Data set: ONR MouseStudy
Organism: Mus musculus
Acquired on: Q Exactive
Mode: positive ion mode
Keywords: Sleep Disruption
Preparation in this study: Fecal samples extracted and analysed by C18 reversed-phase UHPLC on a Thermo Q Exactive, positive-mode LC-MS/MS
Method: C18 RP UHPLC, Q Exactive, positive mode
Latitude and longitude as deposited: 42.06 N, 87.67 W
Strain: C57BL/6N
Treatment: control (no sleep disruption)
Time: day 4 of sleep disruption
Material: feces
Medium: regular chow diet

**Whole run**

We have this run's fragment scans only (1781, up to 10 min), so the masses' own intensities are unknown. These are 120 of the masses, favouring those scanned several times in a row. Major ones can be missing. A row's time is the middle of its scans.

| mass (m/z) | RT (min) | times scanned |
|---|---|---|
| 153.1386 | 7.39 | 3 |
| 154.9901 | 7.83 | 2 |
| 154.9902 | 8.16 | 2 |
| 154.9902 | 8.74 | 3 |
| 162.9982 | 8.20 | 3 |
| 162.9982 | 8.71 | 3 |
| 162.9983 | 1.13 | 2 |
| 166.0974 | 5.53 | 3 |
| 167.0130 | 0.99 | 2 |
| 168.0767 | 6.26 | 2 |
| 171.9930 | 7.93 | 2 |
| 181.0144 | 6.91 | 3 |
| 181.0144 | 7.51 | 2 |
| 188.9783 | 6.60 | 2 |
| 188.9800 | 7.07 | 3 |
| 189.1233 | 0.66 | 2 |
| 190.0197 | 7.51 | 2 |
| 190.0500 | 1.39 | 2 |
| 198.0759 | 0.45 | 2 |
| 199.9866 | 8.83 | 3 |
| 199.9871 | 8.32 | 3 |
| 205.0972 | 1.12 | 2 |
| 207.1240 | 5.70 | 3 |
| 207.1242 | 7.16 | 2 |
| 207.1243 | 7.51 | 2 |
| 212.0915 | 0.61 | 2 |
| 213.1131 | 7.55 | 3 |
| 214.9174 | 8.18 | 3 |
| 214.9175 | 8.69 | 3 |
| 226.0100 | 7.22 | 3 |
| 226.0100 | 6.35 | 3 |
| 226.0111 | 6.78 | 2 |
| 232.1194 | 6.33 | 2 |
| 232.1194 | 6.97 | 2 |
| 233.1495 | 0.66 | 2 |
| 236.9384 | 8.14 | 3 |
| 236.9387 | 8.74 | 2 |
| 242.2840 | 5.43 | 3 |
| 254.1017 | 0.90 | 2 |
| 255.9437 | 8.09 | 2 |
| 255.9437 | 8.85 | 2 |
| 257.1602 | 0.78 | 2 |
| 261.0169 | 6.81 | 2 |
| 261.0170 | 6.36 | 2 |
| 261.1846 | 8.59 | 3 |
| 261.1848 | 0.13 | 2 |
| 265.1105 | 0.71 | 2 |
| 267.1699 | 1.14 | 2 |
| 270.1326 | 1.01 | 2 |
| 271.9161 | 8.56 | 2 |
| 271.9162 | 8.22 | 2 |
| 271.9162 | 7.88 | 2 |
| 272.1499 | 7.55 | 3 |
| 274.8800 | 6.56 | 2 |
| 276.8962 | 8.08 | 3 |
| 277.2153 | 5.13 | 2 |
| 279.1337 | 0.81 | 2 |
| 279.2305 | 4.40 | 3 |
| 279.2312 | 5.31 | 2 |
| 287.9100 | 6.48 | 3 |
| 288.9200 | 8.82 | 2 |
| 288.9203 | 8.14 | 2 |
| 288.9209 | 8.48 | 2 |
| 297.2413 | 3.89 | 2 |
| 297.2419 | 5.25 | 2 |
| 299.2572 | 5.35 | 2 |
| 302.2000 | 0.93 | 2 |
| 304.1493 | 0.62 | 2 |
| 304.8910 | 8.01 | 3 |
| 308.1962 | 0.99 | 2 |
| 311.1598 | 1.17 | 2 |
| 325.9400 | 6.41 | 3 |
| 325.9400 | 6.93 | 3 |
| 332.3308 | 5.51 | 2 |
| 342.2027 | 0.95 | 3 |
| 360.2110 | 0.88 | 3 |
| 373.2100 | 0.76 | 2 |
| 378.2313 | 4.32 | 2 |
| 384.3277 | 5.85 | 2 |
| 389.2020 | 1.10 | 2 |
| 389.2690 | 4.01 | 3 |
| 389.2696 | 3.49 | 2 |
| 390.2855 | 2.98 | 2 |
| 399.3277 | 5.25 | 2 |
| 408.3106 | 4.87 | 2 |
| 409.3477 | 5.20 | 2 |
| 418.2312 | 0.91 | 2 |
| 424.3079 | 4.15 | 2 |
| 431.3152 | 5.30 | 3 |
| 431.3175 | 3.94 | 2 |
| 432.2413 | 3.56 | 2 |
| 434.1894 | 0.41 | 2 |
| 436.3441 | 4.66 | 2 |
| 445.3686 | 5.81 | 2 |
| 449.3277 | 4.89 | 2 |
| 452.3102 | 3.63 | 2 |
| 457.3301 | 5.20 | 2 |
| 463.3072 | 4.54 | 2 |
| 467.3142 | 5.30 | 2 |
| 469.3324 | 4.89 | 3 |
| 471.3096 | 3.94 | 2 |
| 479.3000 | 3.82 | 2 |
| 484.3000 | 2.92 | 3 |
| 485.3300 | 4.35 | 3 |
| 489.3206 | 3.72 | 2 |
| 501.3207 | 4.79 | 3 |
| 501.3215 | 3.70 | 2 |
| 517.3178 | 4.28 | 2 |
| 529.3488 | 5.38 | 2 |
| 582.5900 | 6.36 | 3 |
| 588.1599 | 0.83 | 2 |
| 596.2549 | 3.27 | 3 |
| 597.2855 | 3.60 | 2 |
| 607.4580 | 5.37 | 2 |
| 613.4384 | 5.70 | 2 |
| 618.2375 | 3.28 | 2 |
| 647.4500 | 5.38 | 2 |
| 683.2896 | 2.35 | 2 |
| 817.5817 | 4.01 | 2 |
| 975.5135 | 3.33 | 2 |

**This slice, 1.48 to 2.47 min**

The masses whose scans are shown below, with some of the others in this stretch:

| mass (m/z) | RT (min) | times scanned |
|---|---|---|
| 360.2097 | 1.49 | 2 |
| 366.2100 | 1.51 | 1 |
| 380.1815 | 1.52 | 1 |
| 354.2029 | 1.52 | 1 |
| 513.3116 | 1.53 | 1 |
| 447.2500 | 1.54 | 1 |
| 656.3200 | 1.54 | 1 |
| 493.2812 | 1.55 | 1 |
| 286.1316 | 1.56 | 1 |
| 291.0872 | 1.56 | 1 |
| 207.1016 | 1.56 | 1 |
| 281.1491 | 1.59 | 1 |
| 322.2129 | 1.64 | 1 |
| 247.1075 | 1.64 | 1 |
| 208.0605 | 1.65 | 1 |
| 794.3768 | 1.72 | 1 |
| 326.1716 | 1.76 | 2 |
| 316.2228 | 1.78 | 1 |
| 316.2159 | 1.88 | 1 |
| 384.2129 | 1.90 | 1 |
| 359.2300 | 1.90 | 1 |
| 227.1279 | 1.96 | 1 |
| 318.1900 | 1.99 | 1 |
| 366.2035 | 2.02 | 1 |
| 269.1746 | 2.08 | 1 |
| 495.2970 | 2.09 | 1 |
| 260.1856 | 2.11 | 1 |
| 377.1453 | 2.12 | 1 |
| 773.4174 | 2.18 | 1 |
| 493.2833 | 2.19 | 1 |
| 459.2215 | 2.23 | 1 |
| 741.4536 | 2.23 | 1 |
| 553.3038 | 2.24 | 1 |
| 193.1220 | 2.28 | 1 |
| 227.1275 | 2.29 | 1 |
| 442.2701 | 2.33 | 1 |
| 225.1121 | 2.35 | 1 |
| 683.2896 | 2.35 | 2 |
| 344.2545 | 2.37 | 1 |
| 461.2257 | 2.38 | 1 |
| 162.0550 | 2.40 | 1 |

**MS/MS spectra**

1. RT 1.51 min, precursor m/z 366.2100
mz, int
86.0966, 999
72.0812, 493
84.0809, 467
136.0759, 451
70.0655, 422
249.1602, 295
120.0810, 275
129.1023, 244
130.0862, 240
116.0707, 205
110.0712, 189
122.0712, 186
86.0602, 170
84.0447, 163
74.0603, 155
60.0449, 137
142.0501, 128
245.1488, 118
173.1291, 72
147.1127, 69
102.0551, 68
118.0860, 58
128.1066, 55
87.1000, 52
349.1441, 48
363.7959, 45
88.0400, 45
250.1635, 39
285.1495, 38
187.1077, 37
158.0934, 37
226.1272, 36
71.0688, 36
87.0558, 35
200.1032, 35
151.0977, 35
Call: Low-mass fragments fit 142.0501 C6H8NO3+, 120.0810 C8H10N+, 118.0860 C5H12NO2+, 116.0707 C5H10NO2+, 102.0551 C4H8NO2+, 86.0966 C5H12N+, 86.0602 C4H8NO+, 84.0809 C5H10N+, 84.0447 C4H6NO+, 74.0603 C3H8NO+, 72.0812 C4H10N+, 70.0655 C4H8N+, 60.0449 C2H6NO+. Formula: undetermined. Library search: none.

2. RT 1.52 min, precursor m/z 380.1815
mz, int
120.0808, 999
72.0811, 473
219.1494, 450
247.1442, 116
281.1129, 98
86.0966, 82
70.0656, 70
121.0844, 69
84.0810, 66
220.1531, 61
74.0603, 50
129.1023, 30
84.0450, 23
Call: Tentatively Val-Phe-Asp, CC(C)C(N)C(=O)NC(Cc1ccccc1)C(=O)NC(CC(=O)O)C(=O)O or a related isomer (C18H25N3O6, [M+H]+). Estimated probability 0.63. Class: Polypeptides.
Annotated peaks:
  70.0656 C4H8N+
  72.0811 C4H10N+
  74.0603 C3H8NO+
  84.0810 C5H10N+
  86.0966 C5H12N+
  120.0808 C8H10N+
  219.1494 C13H19N2O+
  247.1442 C14H19N2O2+
  281.1129 C13H17N2O5+ loss of C5H9NO

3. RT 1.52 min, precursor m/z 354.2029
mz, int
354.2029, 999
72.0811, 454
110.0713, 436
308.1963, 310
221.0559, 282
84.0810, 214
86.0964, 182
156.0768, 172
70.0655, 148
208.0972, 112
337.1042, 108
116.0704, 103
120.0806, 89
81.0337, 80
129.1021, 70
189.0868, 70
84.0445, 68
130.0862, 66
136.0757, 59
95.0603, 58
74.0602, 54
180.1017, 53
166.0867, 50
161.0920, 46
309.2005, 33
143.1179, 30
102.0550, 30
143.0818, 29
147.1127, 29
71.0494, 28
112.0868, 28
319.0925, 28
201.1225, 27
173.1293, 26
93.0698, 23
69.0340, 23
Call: C17H28N3O5+; most likely C17H27N3O5 as [M+H]+. No structure assigned. A better scan would help confirm this. Estimated probability 0.82.
Annotated peaks:
  69.0340 C4H5O+
  70.0655 C4H8N+
  71.0494 C4H7O+
  72.0811 C4H10N+
  74.0602 C3H8NO+
  81.0337 C5H5O+
  84.0445 C4H6NO+
  84.0810 C5H10N+
  86.0964 C5H12N+
  93.0698 C7H9+
  95.0603 C5H7N2+
  102.0550 C4H8NO2+
  110.0713 C5H8N3+
  112.0868 C5H10N3+
  116.0704 C5H10NO2+
  120.0806 C8H10N+
  129.1021 C6H13N2O+
  130.0862 C6H12NO2+
  136.0757 C8H10NO+
  143.0818 C6H11N2O2+
  143.1179 C7H15N2O+
  147.1127 C6H15N2O2+
  156.0768 C6H10N3O2+
  161.0920 C6H13N2O3+
  166.0867 C9H12NO2+
  173.1293 C8H17N2O2+
  180.1017 C10H14NO2+
  189.0868 C7H13N2O4+
  201.1225 C9H17N2O3+
  208.0972 C11H14NO3+
  308.1963 C16H26N3O3+ loss of CH2O2
  354.2029 C17H28N3O5+ precursor
Ranked candidates for C17H27N3O5 [M+H]+:
  O=C(O)CCCCCCCCCC(=O)NC(Cc1cnc[nH]1)C(=O)O (in silico) 16%
  other 84%

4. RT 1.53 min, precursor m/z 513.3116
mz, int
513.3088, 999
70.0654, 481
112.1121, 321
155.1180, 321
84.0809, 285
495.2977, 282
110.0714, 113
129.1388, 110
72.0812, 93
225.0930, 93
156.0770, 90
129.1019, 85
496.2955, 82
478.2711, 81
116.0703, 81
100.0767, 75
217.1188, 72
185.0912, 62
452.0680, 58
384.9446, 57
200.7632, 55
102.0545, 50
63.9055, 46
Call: Low-mass fragments fit 129.1388 C7H17N2+, 116.0703 C5H10NO2+, 112.1121 C7H14N+, 102.0545 C4H8NO2+, 100.0767 C5H10NO+, 84.0809 C5H10N+, 72.0812 C4H10N+, 70.0654 C4H8N+. Formula: undetermined. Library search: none.

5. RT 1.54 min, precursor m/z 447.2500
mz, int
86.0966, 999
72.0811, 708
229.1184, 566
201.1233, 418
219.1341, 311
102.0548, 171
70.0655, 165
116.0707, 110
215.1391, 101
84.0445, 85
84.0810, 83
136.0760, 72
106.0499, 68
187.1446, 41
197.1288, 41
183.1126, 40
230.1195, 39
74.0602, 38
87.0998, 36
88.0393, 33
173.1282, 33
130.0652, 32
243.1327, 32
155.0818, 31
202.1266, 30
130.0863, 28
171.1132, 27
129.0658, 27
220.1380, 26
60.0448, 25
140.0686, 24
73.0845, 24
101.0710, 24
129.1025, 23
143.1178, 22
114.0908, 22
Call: Low-mass fragments fit 116.0707 C5H10NO2+, 106.0499 C3H8NO3+, 102.0548 C4H8NO2+, 86.0966 C5H12N+, 84.0810 C5H10N+, 84.0445 C4H6NO+, 72.0811 C4H10N+, 70.0655 C4H8N+. Formula candidates: C24H35N2O6+ 0.11. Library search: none.

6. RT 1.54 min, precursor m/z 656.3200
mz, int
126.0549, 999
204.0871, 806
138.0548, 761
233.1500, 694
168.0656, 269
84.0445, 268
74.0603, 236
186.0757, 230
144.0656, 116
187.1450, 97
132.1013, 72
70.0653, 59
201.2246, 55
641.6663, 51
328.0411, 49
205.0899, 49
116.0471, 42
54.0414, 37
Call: Tentative composition C26H47N7NaO11+. Another ion of the same compound would help confirm this. Estimated probability 0.66.
Annotated peaks:
  70.0653 C4H8N+
  74.0603 C3H8NO+
  84.0445 C4H6NO+
  116.0471 C6H7NNa+
  126.0549 C6H8NO2+
  132.1013 C6H14NO2+
  138.0548 C7H8NO2+
  144.0656 C6H10NO3+
  168.0656 C8H10NO3+

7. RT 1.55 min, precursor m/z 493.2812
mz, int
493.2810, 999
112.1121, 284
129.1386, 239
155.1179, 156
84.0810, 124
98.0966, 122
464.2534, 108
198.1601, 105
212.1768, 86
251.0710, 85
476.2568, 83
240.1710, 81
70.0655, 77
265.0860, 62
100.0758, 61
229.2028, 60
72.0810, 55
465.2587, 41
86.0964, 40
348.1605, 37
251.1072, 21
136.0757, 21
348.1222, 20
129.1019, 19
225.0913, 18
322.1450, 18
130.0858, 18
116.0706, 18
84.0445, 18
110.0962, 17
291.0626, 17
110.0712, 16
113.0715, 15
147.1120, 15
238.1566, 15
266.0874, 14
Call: Tentatively O=C1CC2NCCCNCCCCN(CCCN1)C(=O)C1c3c(cccc32)OC1c1ccc(O)cc1 or a related isomer (C28H36N4O4, [M+H]+). Estimated probability 0.51.
Annotated peaks:
  70.0655 C4H8N+
  72.0810 C4H10N+
  84.0445 C4H6NO+
  84.0810 C5H10N+
  86.0964 C5H12N+
  98.0966 C6H12N+
  100.0758 C5H10NO+
  110.0712 C5H8N3+
  110.0962 C7H12N+
  112.1121 C7H14N+
  113.0715 C5H9N2O+
  116.0706 C5H10NO2+
  129.1019 C6H13N2O+
  129.1386 C7H17N2+
  130.0858 C6H12NO2+
  136.0757 C8H10NO+
  147.1120 C6H15N2O2+
  155.1179 C8H15N2O+
  198.1601 C10H20N3O+
  212.1768 C11H22N3O+
  225.0913 C15H13O2+
  229.2028 C11H25N4O+
  240.1710 C12H22N3O2+
  251.0710 C16H11O3+
  251.1072 C17H15O2+
  265.0860 C17H13O3+
  322.1450 C20H20NO3+
  348.1222 C21H18NO4+
  348.1605 C22H22NO3+
  464.2534 C27H34N3O4+ loss of CH3N
  476.2568 C28H34N3O4+ loss of NH3
  493.2810 C28H37N4O4+ precursor

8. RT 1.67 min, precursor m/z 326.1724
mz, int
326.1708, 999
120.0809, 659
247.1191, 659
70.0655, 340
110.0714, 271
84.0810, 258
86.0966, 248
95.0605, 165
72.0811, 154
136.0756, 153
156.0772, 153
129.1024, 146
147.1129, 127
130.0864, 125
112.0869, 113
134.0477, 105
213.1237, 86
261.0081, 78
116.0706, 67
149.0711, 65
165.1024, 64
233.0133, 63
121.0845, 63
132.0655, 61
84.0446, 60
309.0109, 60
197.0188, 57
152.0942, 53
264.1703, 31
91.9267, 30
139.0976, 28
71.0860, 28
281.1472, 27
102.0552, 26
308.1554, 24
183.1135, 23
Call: C15H24N3O5+; most likely C15H23N3O5 as [M+H]+. No structure assigned. Estimated probability 0.84. Class: Carboxylic acids and derivatives.
Annotated peaks:
  70.0655 C4H8N+
  71.0860 C5H11+
  72.0811 C4H10N+
  84.0446 C4H6NO+
  84.0810 C5H10N+
  86.0966 C5H12N+
  95.0605 C5H7N2+
  102.0552 C4H8NO2+
  110.0714 C5H8N3+
  112.0869 C5H10N3+
  116.0706 C5H10NO2+
  120.0809 C8H10N+
  129.1024 C6H13N2O+
  130.0864 C6H12NO2+
  132.0655 C5H10NO3+
  134.0477 C7H6N2O+•
  136.0756 C8H10NO+
  147.1129 C6H15N2O2+
  149.0711 C8H9N2O+
  156.0772 C6H10N3O2+
  165.1024 C9H13N2O+
  197.0188 C7H5N2O5+
  213.1237 C10H17N2O3+
  247.1191 C14H17NO3+•
  264.1703 C14H22N3O2+ loss of CH2O3
  326.1708 C15H24N3O5+ precursor

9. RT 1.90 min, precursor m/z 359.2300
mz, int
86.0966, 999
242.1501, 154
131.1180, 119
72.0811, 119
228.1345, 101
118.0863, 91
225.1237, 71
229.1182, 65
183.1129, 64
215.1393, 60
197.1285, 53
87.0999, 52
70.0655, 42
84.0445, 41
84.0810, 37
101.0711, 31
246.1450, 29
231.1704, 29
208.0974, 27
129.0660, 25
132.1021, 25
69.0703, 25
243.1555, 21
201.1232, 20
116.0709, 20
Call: Tentatively Ile-Gln-Val, CCC(C)C(N)C(=O)NC(CCC(N)=O)C(=O)NC(C(=O)O)C(C)C or a related isomer (C16H30N4O5, [M+H]+). Estimated probability 0.52. Class: Carboxylic acids and derivatives.
Annotated peaks:
  70.0655 C4H8N+
  72.0811 C4H10N+
  84.0445 C4H6NO+
  86.0966 C5H12N+
  118.0863 C5H12NO2+
  131.1180 C6H15N2O+
  183.1129 C9H15N2O2+
  197.1285 C10H17N2O2+
  215.1393 C10H19N2O3+
  225.1237 C11H17N2O3+
  228.1345 C10H18N3O3+
  229.1182 C10H17N2O4+
  242.1501 C11H20N3O3+
Ranked candidates for C16H30N4O5 [M+H]+:
  Ile-Gln-Val, CCC(C)C(N)C(=O)NC(CCC(N)=O)C(=O)NC(C(=O)O)C(C)C 38%
  Leu-Gln-Val, CC(C)CC(N)C(=O)NC(CCC(N)=O)C(=O)NC(C(=O)O)C(C)C 11%
  other 51%

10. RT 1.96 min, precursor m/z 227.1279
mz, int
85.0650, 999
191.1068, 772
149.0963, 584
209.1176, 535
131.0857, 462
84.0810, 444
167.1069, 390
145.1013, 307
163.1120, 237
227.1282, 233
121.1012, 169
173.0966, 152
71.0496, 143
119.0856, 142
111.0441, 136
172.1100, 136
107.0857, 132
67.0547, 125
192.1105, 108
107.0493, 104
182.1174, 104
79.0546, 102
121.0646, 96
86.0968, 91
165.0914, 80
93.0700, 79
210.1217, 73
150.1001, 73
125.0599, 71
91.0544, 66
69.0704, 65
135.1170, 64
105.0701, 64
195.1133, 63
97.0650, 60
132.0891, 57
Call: Losses from the precursor: H2O to 209.1176, 2 H2O to 191.1068, C2H4O2 to 167.1069, CH2O2 + H2O to 163.1120. Low-mass fragments fit 135.1170 C10H15+, 119.0856 C9H11+, 107.0857 C8H11+, 105.0701 C8H9+, 93.0700 C7H9+, 91.0544 C7H7+, 86.0968 C5H12N+, 84.0810 C5H10N+, 79.0546 C6H7+, 69.0704 C5H9+, 67.0547 C5H7+. Formula: undetermined. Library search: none.

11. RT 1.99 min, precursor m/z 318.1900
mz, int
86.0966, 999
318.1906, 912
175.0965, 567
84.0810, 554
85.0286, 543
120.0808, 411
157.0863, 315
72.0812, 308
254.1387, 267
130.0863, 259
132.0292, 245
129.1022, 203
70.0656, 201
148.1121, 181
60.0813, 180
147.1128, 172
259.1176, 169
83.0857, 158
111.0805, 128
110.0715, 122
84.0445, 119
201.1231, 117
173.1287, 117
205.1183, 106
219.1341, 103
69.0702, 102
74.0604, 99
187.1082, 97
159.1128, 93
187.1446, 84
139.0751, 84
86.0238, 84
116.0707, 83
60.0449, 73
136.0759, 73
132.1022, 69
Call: Tentative composition C15H28NO6+. The call may need more than this one scan. Estimated probability 0.61.
Annotated peaks:
  60.0449 C2H6NO+
  60.0813 C3H10N+
  69.0702 C5H9+
  70.0656 C4H8N+
  72.0812 C4H10N+
  74.0604 C3H8NO+
  83.0857 C6H11+
  84.0445 C4H6NO+
  84.0810 C5H10N+
  85.0286 C4H5O2+
  86.0238 C3H4NO2+
  86.0966 C5H12N+
  111.0805 C7H11O+
  116.0707 C5H10NO2+
  120.0808 C8H10N+
  130.0863 C6H12NO2+
  132.0292 C4H6NO4+
  132.1022 C6H14NO2+
  136.0759 C8H10NO+
  139.0751 C8H11O2+
  148.1121 C10H14N+
  157.0863 C8H13O3+
  175.0965 C8H15O4+
  254.1387 C13H20NO4+
  259.1176 C12H19O6+ loss of C3H9N
  318.1906 C15H28NO6+ precursor

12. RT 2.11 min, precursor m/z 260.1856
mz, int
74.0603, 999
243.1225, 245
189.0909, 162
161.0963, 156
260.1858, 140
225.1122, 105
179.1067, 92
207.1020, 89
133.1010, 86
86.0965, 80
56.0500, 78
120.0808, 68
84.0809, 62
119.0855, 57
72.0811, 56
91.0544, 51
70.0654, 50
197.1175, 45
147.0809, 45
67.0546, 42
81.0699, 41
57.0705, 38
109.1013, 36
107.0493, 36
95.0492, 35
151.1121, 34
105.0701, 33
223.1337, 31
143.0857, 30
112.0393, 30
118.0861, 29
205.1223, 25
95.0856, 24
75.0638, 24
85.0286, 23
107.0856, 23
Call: Tentative composition C13H26NO4+. Estimated probability 0.74.
Annotated peaks:
  56.0500 C3H6N+
  67.0546 C5H7+
  70.0654 C4H8N+
  72.0811 C4H10N+
  74.0603 C3H8NO+
  81.0699 C6H9+
  84.0809 C5H10N+
  86.0965 C5H12N+
  91.0544 C7H7+
  119.0855 C9H11+
  120.0808 C8H10N+
  133.1010 C10H13+
  147.0809 C10H11O+
  161.0963 C11H13O+
  179.1067 C11H15O2+
  197.1175 C11H17O3+
  260.1858 C13H26NO4+ precursor

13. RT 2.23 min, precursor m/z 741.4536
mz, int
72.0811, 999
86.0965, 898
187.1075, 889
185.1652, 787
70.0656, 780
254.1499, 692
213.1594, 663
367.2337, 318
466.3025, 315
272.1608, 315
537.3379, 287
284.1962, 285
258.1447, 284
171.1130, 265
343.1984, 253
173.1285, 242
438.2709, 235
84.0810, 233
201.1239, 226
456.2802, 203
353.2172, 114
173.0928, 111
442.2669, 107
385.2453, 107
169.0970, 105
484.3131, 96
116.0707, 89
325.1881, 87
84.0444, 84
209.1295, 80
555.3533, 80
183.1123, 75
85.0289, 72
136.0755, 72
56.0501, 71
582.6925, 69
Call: Low-mass fragments fit 116.0707 C5H10NO2+, 86.0965 C5H12N+, 85.0289 C4H5O2+, 84.0810 C5H10N+, 84.0444 C4H6NO+, 72.0811 C4H10N+, 70.0656 C4H8N+, 56.0501 C3H6N+. Formula: undetermined. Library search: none.

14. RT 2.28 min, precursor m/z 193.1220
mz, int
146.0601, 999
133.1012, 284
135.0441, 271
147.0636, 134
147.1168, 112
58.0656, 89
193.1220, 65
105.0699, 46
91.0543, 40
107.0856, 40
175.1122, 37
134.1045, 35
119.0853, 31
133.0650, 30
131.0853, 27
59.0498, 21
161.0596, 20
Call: Composition C12H17O2+; not identified further. Much of the strong signal is not assigned to this ion.

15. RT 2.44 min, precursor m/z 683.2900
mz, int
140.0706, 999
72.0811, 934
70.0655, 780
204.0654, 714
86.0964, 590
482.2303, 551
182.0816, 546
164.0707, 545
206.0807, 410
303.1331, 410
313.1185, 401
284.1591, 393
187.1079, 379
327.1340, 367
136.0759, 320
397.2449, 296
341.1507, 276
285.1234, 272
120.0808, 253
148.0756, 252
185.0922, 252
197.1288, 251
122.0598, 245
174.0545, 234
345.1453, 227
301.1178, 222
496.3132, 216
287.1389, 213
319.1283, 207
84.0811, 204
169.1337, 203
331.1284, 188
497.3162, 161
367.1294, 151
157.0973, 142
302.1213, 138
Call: Tentative composition C29H43N6O13+. The call may need more than this one scan. Estimated probability 0.56.
Annotated peaks:
  70.0655 C4H8N+
  72.0811 C4H10N+
  84.0811 C5H10N+
  86.0964 C5H12N+
  120.0808 C8H10N+
  122.0598 C7H8NO+
  136.0759 C8H10NO+
  140.0706 C7H10NO2+
  148.0756 C9H10NO+
  157.0973 C7H13N2O2+
  164.0707 C9H10NO2+
  169.1337 C9H17N2O+
  174.0545 C10H8NO2+
  182.0816 C9H12NO3+
  185.0922 C8H13N2O3+
  187.1079 C8H15N2O3+
  197.1288 C10H17N2O2+
  204.0654 C11H10NO3+
  206.0807 C11H12NO3+
  285.1234 C16H17N2O3+
  287.1389 C16H19N2O3+

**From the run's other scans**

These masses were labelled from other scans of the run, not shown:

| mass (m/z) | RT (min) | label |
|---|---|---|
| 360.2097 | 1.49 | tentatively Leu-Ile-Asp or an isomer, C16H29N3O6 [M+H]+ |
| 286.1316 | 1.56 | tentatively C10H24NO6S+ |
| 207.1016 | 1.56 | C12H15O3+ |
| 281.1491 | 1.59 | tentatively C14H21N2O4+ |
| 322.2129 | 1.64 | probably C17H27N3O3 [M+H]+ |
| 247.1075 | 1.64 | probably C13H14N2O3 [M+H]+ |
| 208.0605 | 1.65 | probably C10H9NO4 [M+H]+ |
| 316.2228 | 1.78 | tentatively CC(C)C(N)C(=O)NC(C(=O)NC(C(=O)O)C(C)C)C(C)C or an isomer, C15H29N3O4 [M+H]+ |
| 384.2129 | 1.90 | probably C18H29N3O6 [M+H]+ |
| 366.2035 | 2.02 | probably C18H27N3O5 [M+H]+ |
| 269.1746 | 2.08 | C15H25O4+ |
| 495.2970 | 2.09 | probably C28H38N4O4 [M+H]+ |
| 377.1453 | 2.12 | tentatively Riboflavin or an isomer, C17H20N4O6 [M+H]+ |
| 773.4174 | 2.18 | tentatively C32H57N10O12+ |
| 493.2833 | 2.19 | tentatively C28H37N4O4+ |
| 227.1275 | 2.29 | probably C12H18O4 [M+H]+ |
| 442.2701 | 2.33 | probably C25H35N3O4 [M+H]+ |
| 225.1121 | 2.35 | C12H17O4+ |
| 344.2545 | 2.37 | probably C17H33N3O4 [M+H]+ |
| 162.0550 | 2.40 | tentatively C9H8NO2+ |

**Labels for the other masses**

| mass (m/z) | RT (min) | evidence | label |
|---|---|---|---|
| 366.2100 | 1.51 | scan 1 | no label |
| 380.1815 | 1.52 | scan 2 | tentatively Val-Phe-Asp or an isomer, C18H25N3O6 [M+H]+ |
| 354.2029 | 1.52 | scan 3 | probably C17H27N3O5 [M+H]+ |
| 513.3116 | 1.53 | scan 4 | no label |
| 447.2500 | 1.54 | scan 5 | no label |
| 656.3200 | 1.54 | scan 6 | tentatively C26H47N7NaO11+ |
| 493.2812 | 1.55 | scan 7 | tentatively O=C1CC2NCCCNCCCCN(CCCN1)C(=O)C1c3c(cccc32)OC1c1ccc(O)cc1 or an isomer, C28H36N4O4 [M+H]+ |
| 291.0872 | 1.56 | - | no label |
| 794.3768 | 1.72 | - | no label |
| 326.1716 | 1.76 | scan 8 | probably C15H23N3O5 [M+H]+ |
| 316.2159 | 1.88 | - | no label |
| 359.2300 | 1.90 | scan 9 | tentatively Ile-Gln-Val or an isomer, C16H30N4O5 [M+H]+ |
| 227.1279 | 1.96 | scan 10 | no label |
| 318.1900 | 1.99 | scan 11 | tentatively C15H28NO6+ |
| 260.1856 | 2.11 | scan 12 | tentatively C13H26NO4+ |
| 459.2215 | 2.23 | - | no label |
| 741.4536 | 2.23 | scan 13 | no label |
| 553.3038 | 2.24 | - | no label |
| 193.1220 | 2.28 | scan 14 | probably C12H17O2+ (the spectrum may be mixed) |
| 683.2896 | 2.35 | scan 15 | tentatively C29H43N6O13+ |
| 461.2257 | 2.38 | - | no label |